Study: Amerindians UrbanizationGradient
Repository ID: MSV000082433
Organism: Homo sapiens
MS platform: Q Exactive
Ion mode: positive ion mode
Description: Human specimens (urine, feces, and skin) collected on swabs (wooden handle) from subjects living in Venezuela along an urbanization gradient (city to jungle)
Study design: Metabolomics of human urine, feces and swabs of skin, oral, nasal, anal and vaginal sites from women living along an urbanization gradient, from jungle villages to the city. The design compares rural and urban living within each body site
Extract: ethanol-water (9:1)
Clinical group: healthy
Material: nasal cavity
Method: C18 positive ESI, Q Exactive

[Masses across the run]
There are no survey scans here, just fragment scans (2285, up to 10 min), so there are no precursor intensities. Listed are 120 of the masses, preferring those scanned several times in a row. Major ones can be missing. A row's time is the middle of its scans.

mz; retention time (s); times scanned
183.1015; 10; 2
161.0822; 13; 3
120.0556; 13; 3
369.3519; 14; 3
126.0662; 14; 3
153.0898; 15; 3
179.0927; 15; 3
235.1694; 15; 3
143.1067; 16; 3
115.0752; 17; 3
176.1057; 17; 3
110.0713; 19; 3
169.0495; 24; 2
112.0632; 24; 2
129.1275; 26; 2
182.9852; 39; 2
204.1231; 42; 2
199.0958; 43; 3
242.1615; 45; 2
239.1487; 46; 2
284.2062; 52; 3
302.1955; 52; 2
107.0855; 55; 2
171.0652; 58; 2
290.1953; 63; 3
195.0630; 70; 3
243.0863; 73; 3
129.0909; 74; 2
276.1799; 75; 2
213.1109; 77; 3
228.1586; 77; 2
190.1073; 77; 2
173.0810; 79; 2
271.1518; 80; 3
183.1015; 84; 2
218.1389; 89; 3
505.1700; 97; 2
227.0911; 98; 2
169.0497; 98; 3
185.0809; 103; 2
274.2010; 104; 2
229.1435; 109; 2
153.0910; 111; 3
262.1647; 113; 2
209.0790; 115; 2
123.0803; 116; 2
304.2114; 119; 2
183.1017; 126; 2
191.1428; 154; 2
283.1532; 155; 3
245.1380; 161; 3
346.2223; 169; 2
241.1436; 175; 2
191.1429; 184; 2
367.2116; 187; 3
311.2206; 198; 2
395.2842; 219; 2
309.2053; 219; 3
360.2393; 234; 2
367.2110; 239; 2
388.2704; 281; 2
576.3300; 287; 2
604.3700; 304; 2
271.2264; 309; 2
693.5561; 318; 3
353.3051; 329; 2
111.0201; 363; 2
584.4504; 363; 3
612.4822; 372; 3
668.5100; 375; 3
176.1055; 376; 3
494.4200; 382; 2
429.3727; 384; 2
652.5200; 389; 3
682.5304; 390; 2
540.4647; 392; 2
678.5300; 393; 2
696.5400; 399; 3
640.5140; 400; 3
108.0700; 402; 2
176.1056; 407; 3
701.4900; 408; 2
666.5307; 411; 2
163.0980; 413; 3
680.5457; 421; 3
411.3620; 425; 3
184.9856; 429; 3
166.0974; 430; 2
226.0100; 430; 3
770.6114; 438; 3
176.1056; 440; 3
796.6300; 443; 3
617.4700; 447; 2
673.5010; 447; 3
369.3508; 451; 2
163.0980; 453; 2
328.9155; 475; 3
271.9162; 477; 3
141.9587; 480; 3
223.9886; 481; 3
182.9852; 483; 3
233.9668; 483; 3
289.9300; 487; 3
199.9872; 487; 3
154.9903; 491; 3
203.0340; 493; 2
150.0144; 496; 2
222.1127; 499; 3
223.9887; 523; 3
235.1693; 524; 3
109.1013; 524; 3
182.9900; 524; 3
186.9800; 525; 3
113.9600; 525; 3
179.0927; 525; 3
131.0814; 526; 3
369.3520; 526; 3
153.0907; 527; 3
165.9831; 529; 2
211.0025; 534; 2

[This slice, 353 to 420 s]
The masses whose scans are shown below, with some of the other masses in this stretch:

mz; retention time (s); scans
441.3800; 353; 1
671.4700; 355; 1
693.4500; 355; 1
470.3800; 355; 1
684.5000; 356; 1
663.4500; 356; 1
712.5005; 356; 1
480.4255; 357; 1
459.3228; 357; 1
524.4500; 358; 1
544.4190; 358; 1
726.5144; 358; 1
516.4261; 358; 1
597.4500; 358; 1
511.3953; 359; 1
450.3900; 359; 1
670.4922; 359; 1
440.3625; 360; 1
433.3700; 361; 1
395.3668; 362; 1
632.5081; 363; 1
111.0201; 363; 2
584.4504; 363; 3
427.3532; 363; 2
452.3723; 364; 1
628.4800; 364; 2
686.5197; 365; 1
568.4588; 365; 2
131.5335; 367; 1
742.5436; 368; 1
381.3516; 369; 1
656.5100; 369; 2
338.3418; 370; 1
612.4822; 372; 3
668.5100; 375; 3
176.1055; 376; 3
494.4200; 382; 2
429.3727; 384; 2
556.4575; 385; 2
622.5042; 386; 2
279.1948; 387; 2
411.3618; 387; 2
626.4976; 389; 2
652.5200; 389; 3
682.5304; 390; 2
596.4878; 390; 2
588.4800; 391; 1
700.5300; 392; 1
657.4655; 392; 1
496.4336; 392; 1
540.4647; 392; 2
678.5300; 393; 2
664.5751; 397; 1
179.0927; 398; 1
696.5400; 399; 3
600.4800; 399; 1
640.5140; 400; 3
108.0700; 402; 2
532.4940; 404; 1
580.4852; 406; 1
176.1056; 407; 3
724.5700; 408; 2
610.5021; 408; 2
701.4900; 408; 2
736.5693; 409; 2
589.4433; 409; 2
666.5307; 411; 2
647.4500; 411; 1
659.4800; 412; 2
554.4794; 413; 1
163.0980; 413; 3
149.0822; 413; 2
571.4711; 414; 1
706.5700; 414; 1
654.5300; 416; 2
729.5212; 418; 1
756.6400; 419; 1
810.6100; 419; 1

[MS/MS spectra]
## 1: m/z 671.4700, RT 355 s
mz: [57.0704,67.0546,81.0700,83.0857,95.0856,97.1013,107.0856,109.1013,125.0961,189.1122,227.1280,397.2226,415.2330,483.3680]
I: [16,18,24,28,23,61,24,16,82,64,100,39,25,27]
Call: Ion formula probably C37H67O10+.
Peak assignments: 57.0704 C4H9+; 67.0546 C5H7+; 81.0700 C6H9+; 83.0857 C6H11+; 95.0856 C7H11+; 97.1013 C7H13+; 107.0856 C8H11+; 109.1013 C8H13+; 189.1122 C9H17O4+; 227.1280 C12H19O4+; 397.2226 C21H33O7+; 415.2330 C21H35O8+; 483.3680 C28H51O6+

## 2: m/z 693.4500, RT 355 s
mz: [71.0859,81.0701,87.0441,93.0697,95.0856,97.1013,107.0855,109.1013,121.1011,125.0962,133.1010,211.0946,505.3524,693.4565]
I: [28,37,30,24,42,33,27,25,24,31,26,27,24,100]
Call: Ion formula probably C37H66NaO10+.
Peak assignments: 71.0859 C5H11+; 81.0701 C6H9+; 87.0441 C4H7O2+; 93.0697 C7H9+; 95.0856 C7H11+; 97.1013 C7H13+; 107.0855 C8H11+; 109.1013 C8H13+; 211.0946 C9H16NaO4+; 693.4565 C37H66NaO10+ (precursor)

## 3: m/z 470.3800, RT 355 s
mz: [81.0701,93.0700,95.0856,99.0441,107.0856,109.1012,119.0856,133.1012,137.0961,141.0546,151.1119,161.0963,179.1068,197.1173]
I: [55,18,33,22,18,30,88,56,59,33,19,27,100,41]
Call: Low-mass fragments fit 119.0856 C9H11+, 109.1012 C8H13+, 107.0856 C8H11+, 95.0856 C7H11+, 93.0700 C7H9+, 81.0701 C6H9+. Formula: undetermined. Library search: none.

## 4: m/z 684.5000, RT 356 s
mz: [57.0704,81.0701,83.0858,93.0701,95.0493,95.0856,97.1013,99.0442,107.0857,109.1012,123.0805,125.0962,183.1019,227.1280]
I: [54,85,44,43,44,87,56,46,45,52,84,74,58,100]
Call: Low-mass fragments fit 109.1012 C8H13+, 107.0857 C8H11+, 97.1013 C7H13+, 95.0856 C7H11+, 93.0701 C7H9+, 83.0858 C6H11+, 81.0701 C6H9+, 57.0704 C4H9+. Formula candidates: C45H66NO4+, score 0.13. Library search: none.

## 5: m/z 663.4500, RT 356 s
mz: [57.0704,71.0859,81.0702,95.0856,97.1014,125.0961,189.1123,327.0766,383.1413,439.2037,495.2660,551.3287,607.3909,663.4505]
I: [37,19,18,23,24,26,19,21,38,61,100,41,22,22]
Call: Likely Tris(2,4-di-tert-butylphenyl)phosphate, CC(C)(C)c1ccc(OP(=O)(Oc2ccc(C(C)(C)C)cc2C(C)(C)C)Oc2ccc(C(C)(C)C)cc2C(C)(C)C)c(C(C)(C)C)c1 (C42H63O4P, [M+H]+). This scan alone may not settle the call.
Candidates for C42H63O4P [M+H]+, with the chance of each: Tris(2,4-di-tert-butylphenyl)phosphate, CC(C)(C)c1ccc(OP(=O)(Oc2ccc(C(C)(C)C)cc2C(C)(C)C)Oc2ccc(C(C)(C)C)cc2C(C)(C)C)c(C(C)(C)C)c1 (0.77); not listed (0.23)
Peak assignments: 57.0704 C4H9+; 71.0859 C5H11+; 81.0702 C6H9+; 95.0856 C7H11+; 97.1014 C7H13+; 327.0766 C18H16O4P+; 383.1413 C22H24O4P+; 439.2037 C26H32O4P+; 495.2660 C30H40O4P+; 551.3287 C34H48O4P+; 607.3909 C38H56O4P+ (C4H8 lost); 663.4505 C42H64O4P+ (precursor)

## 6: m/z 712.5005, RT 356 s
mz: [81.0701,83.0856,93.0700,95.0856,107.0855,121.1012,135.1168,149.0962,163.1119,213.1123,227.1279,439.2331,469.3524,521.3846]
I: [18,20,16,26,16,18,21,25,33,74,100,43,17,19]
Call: Likely formula C39H66O10 ([M+NH4]+, ion C39H70NO10+).
Peak assignments: 81.0701 C6H9+; 83.0856 C6H11+; 93.0700 C7H9+; 95.0856 C7H11+; 107.0855 C8H11+; 135.1168 C10H15+; 163.1119 C11H15O+; 213.1123 C11H17O4+; 227.1279 C12H19O4+; 439.2331 C23H35O8+; 469.3524 C27H49O6+; 521.3846 C31H53O6+

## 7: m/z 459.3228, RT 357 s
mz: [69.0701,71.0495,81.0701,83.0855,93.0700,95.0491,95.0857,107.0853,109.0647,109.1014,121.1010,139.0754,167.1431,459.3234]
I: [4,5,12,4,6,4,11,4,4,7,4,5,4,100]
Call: Ion formula probably C30H44NaO2+. Another ion of the same compound would help confirm this.
Peak assignments: 69.0701 C5H9+; 71.0495 C4H7O+; 81.0701 C6H9+; 83.0855 C6H11+; 93.0700 C7H9+; 95.0491 C6H7O+; 95.0857 C7H11+; 107.0853 C8H11+; 109.0647 C7H9O+; 109.1014 C8H13+; 139.0754 C8H11O2+; 167.1431 C11H19O+; 459.3234 C30H44NaO2+ (precursor)

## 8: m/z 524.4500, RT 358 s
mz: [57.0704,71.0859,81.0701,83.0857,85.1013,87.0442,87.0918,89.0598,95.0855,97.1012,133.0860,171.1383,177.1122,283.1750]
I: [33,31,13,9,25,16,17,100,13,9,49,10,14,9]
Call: [M+NH4]+ of C28H58O7; a weak lead is CCCCCCCCCCCCCCCCOCCOCCOCCOCCOCCOCCO or something close to it. Likely class: Organooxygen compounds.
Peak assignments: 57.0704 C4H9+; 71.0859 C5H11+; 81.0701 C6H9+; 83.0857 C6H11+; 85.1013 C6H13+; 87.0442 C4H7O2+; 95.0855 C7H11+; 97.1012 C7H13+; 171.1383 C10H19O2+; 283.1750 C12H27O7+

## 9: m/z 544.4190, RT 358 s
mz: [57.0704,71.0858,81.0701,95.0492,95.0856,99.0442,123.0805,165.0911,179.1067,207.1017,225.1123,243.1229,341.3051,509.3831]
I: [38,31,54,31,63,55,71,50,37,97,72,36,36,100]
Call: Likely formula C30H54O7 ([M+NH4]+, ion C30H58NO7+).
Peak assignments: 57.0704 C4H9+; 71.0858 C5H11+; 81.0701 C6H9+; 95.0492 C6H7O+; 95.0856 C7H11+; 99.0442 C5H7O2+; 165.0911 C10H13O2+; 179.1067 C11H15O2+; 207.1017 C12H15O3+; 225.1123 C12H17O4+; 243.1229 C12H19O5+; 341.3051 C21H41O3+; 509.3831 C30H53O6+ (H2O + NH3 lost)

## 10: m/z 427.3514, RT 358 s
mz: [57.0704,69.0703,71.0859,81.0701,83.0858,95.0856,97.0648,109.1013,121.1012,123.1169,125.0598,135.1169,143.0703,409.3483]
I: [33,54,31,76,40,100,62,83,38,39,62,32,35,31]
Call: Low-mass fragments fit 135.1169 C10H15+, 123.1169 C9H15+, 109.1013 C8H13+, 95.0856 C7H11+, 83.0858 C6H11+, 81.0701 C6H9+, 71.0859 C5H11+, 69.0703 C5H9+, 57.0704 C4H9+. Formula candidates: C24H47N2O4+, score 0.38. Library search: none.

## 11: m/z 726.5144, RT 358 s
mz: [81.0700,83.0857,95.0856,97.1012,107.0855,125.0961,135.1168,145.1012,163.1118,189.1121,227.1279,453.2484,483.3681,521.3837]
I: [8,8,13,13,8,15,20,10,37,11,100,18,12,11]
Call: Likely formula C40H68O10 ([M+NH4]+, ion C40H72NO10+).
Peak assignments: 81.0700 C6H9+; 83.0857 C6H11+; 95.0856 C7H11+; 97.1012 C7H13+; 107.0855 C8H11+; 135.1168 C10H15+; 145.1012 C11H13+; 163.1118 C11H15O+; 189.1121 C9H17O4+; 227.1279 C12H19O4+; 453.2484 C24H37O8+; 483.3681 C28H51O6+; 521.3837 C31H53O6+

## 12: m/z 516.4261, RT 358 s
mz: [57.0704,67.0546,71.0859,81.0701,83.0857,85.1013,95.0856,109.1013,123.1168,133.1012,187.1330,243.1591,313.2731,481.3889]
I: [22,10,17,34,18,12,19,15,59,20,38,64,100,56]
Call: Ion formula probably C29H58NO6+.
Peak assignments: 57.0704 C4H9+; 67.0546 C5H7+; 71.0859 C5H11+; 81.0701 C6H9+; 83.0857 C6H11+; 85.1013 C6H13+; 95.0856 C7H11+; 109.1013 C8H13+; 123.1168 C9H15+; 187.1330 C10H19O3+; 243.1591 C13H23O4+; 313.2731 C19H37O3+; 481.3889 C29H53O5+ (H2O + NH3 lost)

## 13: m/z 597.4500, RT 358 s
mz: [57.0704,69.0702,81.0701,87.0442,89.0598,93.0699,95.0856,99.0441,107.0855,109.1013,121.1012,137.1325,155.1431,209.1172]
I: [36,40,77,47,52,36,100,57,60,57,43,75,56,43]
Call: Ion formula probably C38H61O5+. Another ion of the same compound would help confirm this.
Peak assignments: 57.0704 C4H9+; 69.0702 C5H9+; 81.0701 C6H9+; 87.0442 C4H7O2+; 93.0699 C7H9+; 95.0856 C7H11+; 99.0441 C5H7O2+; 107.0855 C8H11+; 109.1013 C8H13+; 137.1325 C10H17+; 155.1431 C10H19O+; 209.1172 C12H17O3+

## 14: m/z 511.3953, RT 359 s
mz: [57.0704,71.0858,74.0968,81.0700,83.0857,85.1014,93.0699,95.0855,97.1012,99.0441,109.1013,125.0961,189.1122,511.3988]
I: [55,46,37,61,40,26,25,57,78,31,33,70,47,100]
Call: Ion formula probably C30H55O6+. This scan alone may not settle the call.
Peak assignments: 57.0704 C4H9+; 71.0858 C5H11+; 81.0700 C6H9+; 83.0857 C6H11+; 85.1014 C6H13+; 93.0699 C7H9+; 95.0855 C7H11+; 97.1012 C7H13+; 99.0441 C5H7O2+; 109.1013 C8H13+; 189.1122 C9H17O4+; 511.3988 C30H55O6+ (precursor)

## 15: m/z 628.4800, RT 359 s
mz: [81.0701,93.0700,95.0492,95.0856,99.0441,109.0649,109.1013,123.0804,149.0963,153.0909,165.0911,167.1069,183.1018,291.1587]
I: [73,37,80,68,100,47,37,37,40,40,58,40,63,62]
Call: Ion formula probably C35H66NO8+.
Peak assignments: 81.0701 C6H9+; 93.0700 C7H9+; 95.0492 C6H7O+; 95.0856 C7H11+; 99.0441 C5H7O2+; 109.0649 C7H9O+; 109.1013 C8H13+; 153.0909 C9H13O2+; 165.0911 C10H13O2+; 167.1069 C10H15O2+; 183.1018 C10H15O3+; 291.1587 C17H23O4+

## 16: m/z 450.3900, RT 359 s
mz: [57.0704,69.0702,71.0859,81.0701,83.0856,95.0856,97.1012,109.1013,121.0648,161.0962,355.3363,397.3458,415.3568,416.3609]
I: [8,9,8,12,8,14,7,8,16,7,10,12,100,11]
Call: Low-mass fragments fit 109.1013 C8H13+, 97.1012 C7H13+, 95.0856 C7H11+, 83.0856 C6H11+, 81.0701 C6H9+, 71.0859 C5H11+, 69.0702 C5H9+, 57.0704 C4H9+. Formula: undetermined. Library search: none.

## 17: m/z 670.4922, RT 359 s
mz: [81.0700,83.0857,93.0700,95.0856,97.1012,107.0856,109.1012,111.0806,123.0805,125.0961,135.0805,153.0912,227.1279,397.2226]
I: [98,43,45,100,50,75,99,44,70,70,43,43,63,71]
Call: Low-mass fragments fit 109.1012 C8H13+, 107.0856 C8H11+, 97.1012 C7H13+, 95.0856 C7H11+, 93.0700 C7H9+, 83.0857 C6H11+, 81.0700 C6H9+. Formula candidates: C37H68NO9+, score 0.10. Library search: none.

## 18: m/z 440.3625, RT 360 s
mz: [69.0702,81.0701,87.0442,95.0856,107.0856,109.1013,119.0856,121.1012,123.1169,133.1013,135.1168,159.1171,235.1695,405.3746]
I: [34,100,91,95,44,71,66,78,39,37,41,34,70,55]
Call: Low-mass fragments fit 159.1171 C12H15+, 135.1168 C10H15+, 123.1169 C9H15+, 119.0856 C9H11+, 109.1013 C8H13+, 107.0856 C8H11+, 95.0856 C7H11+, 87.0442 C4H7O2+, 81.0701 C6H9+, 69.0702 C5H9+. Formula: undetermined. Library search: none.

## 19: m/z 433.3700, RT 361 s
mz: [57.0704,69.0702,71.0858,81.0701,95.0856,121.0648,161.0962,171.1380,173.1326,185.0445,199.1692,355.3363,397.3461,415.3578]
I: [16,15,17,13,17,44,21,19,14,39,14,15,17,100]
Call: Precursor loses H2O to 415.3578. Low-mass fragments fit 173.1326 C13H17+, 95.0856 C7H11+, 81.0701 C6H9+, 71.0858 C5H11+, 69.0702 C5H9+, 57.0704 C4H9+. Formula: undetermined. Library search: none.

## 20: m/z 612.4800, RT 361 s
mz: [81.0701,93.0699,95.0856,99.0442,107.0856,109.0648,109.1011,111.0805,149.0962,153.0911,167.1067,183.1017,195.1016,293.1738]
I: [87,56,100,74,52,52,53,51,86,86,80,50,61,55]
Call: Ion formula probably C35H66NO7+.
Peak assignments: 81.0701 C6H9+; 93.0699 C7H9+; 95.0856 C7H11+; 99.0442 C5H7O2+; 107.0856 C8H11+; 109.0648 C7H9O+; 109.1011 C8H13+; 111.0805 C7H11O+; 153.0911 C9H13O2+; 167.1067 C10H15O2+; 183.1017 C10H15O3+; 195.1016 C11H15O3+; 293.1738 C17H25O4+

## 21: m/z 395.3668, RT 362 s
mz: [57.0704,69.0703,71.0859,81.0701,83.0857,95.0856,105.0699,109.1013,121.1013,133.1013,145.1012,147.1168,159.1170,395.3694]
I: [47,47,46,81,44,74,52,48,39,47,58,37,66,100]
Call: Likely formula C29H50O2 ([M+H-2H2O]+, ion C29H47+). Likely class: Steroids and steroid derivatives.
Peak assignments: 57.0704 C4H9+; 69.0703 C5H9+; 71.0859 C5H11+; 81.0701 C6H9+; 83.0857 C6H11+; 95.0856 C7H11+; 105.0699 C8H9+; 109.1013 C8H13+; 145.1012 C11H13+; 147.1168 C11H15+; 159.1170 C12H15+; 395.3694 C29H47+ (precursor)

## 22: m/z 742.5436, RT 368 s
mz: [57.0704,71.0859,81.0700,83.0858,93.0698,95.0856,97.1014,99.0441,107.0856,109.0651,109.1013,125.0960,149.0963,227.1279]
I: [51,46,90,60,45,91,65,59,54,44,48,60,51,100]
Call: Low-mass fragments fit 109.1013 C8H13+, 107.0856 C8H11+, 97.1014 C7H13+, 95.0856 C7H11+, 93.0698 C7H9+, 83.0858 C6H11+, 81.0700 C6H9+, 71.0859 C5H11+, 57.0704 C4H9+. Formula candidates: C41H76NO10+, score 0.22. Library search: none.

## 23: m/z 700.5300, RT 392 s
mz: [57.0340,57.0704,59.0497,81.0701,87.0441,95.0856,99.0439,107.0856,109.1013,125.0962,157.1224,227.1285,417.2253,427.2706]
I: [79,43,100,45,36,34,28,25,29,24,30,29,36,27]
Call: Low-mass fragments fit 109.1013 C8H13+, 107.0856 C8H11+, 95.0856 C7H11+, 87.0441 C4H7O2+, 81.0701 C6H9+, 59.0497 C3H7O+, 57.0704 C4H9+, 57.0340 C3H5O+. Formula candidates: C39H75NO7P+, score 0.34; C46H70NO4+, score 0.20. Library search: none.

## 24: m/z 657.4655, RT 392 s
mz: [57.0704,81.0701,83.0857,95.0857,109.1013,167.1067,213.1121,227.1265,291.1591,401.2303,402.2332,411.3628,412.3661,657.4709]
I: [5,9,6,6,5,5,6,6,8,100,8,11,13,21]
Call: Ion formula probably C38H66NaO7+. This scan alone may not settle the call.
Peak assignments: 57.0704 C4H9+; 81.0701 C6H9+; 83.0857 C6H11+; 95.0857 C7H11+; 109.1013 C8H13+; 167.1067 C10H15O2+; 213.1121 C11H17O4+; 291.1591 C17H23O4+; 401.2303 C22H34NaO5+; 657.4709 C38H66NaO7+ (precursor)

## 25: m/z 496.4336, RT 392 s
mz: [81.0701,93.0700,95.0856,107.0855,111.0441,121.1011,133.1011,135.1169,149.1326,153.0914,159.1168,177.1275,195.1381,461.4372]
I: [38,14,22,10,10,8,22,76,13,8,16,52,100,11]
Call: Ion formula probably C30H58NO4+.
Peak assignments: 81.0701 C6H9+; 93.0700 C7H9+; 95.0856 C7H11+; 107.0855 C8H11+; 111.0441 C6H7O2+; 135.1169 C10H15+; 149.1326 C11H17+; 153.0914 C9H13O2+; 159.1168 C12H15+; 177.1275 C12H17O+; 195.1381 C12H19O2+

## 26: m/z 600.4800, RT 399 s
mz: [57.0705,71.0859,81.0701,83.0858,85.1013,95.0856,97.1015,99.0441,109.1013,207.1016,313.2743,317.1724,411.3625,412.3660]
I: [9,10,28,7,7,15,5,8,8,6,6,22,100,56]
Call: Ion formula probably C34H66NO7+. This scan alone may not settle the call.

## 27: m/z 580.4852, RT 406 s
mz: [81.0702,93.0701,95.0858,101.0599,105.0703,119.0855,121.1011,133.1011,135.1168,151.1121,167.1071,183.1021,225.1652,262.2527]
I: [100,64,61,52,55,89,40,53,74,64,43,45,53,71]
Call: Low-mass fragments fit 135.1168 C10H15+, 119.0855 C9H11+, 105.0703 C8H9+, 95.0858 C7H11+, 93.0701 C7H9+, 81.0702 C6H9+. Formula candidates: C35H67NO3P+, score 0.16. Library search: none.

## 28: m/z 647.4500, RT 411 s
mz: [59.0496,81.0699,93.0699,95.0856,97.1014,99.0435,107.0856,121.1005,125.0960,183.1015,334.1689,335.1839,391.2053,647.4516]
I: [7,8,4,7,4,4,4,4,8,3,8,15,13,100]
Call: Likely formula C36H64O8 ([M+Na]+, ion C36H64NaO8+). This scan alone may not settle the call.
Peak assignments: 59.0496 C3H7O+; 81.0699 C6H9+; 93.0699 C7H9+; 95.0856 C7H11+; 97.1014 C7H13+; 99.0435 C5H7O2+; 107.0856 C8H11+; 183.1015 C10H15O3+; 647.4516 C36H64NaO8+ (precursor)

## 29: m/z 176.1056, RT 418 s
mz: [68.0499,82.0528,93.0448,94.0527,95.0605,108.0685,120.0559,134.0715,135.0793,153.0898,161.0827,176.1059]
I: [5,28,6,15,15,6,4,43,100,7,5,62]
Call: Ion formula probably C11H14NO+. This spectrum alone may not be enough to confirm it.

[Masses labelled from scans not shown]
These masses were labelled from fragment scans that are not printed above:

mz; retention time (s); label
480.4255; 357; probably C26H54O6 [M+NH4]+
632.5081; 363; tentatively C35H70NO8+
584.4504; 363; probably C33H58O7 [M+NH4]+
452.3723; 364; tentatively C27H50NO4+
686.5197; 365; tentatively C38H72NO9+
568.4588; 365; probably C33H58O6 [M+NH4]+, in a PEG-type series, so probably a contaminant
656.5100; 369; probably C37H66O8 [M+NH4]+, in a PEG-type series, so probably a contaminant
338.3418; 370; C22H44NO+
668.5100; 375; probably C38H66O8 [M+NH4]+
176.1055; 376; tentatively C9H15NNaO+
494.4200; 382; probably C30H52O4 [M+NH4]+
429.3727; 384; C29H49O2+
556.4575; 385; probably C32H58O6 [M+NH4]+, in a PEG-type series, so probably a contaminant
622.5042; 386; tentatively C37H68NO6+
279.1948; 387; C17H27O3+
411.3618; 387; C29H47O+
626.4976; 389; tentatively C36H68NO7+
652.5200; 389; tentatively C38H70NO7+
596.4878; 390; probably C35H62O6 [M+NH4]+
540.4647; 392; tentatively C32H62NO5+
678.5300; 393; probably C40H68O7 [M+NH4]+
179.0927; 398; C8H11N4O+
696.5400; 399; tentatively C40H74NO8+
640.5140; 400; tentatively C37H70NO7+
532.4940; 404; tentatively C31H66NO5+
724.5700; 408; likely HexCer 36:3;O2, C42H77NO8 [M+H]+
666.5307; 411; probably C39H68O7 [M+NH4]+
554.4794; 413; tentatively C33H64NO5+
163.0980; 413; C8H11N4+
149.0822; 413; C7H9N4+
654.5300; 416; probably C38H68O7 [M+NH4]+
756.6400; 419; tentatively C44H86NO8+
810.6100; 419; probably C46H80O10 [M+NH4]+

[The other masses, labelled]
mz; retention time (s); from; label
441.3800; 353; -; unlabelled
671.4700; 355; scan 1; tentatively C37H67O10+
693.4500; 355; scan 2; tentatively C37H66NaO10+
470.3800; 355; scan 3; unlabelled
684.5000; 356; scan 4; unlabelled
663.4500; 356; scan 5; likely Tris(2,4-di-tert-butylphenyl)phosphate, C42H63O4P [M+H]+, usually a lab contaminant
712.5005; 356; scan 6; probably C39H66O10 [M+NH4]+
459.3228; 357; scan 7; tentatively C30H44NaO2+
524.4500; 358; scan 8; tentatively CCCCCCCCCCCCCCCCOCCOCCOCCOCCOCCOCCO or an isomer, C28H58O7 [M+NH4]+, usually a lab contaminant
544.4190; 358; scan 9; probably C30H54O7 [M+NH4]+
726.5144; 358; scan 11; probably C40H68O10 [M+NH4]+
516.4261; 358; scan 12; tentatively C29H58NO6+
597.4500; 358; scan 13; tentatively C38H61O5+
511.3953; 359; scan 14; tentatively C30H55O6+
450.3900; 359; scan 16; unlabelled
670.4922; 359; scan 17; unlabelled
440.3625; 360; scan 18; unlabelled
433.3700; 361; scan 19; unlabelled
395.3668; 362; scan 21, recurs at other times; probably C29H50O2 [M+H-2H2O]+ (perhaps background, or a peak's tail)
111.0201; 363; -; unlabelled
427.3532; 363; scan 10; unlabelled
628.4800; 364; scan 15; tentatively C35H66NO8+
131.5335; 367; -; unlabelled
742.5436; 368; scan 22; unlabelled
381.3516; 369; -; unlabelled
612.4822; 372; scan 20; tentatively C35H66NO7+, in a PEG-type series, so probably a contaminant
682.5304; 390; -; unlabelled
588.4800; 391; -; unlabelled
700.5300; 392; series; probably an ethoxylated polymer, in a series 44.026 Da apart in neutral mass
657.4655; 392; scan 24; tentatively C38H66NaO7+
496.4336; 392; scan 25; tentatively C30H58NO4+
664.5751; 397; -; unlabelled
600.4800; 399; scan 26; tentatively C34H66NO7+, in a PEG-type series, so probably a contaminant
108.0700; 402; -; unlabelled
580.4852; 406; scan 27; unlabelled
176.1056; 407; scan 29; tentatively C11H14NO+
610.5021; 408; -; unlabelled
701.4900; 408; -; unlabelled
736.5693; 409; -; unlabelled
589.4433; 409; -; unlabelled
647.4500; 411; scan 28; probably C36H64O8 [M+Na]+
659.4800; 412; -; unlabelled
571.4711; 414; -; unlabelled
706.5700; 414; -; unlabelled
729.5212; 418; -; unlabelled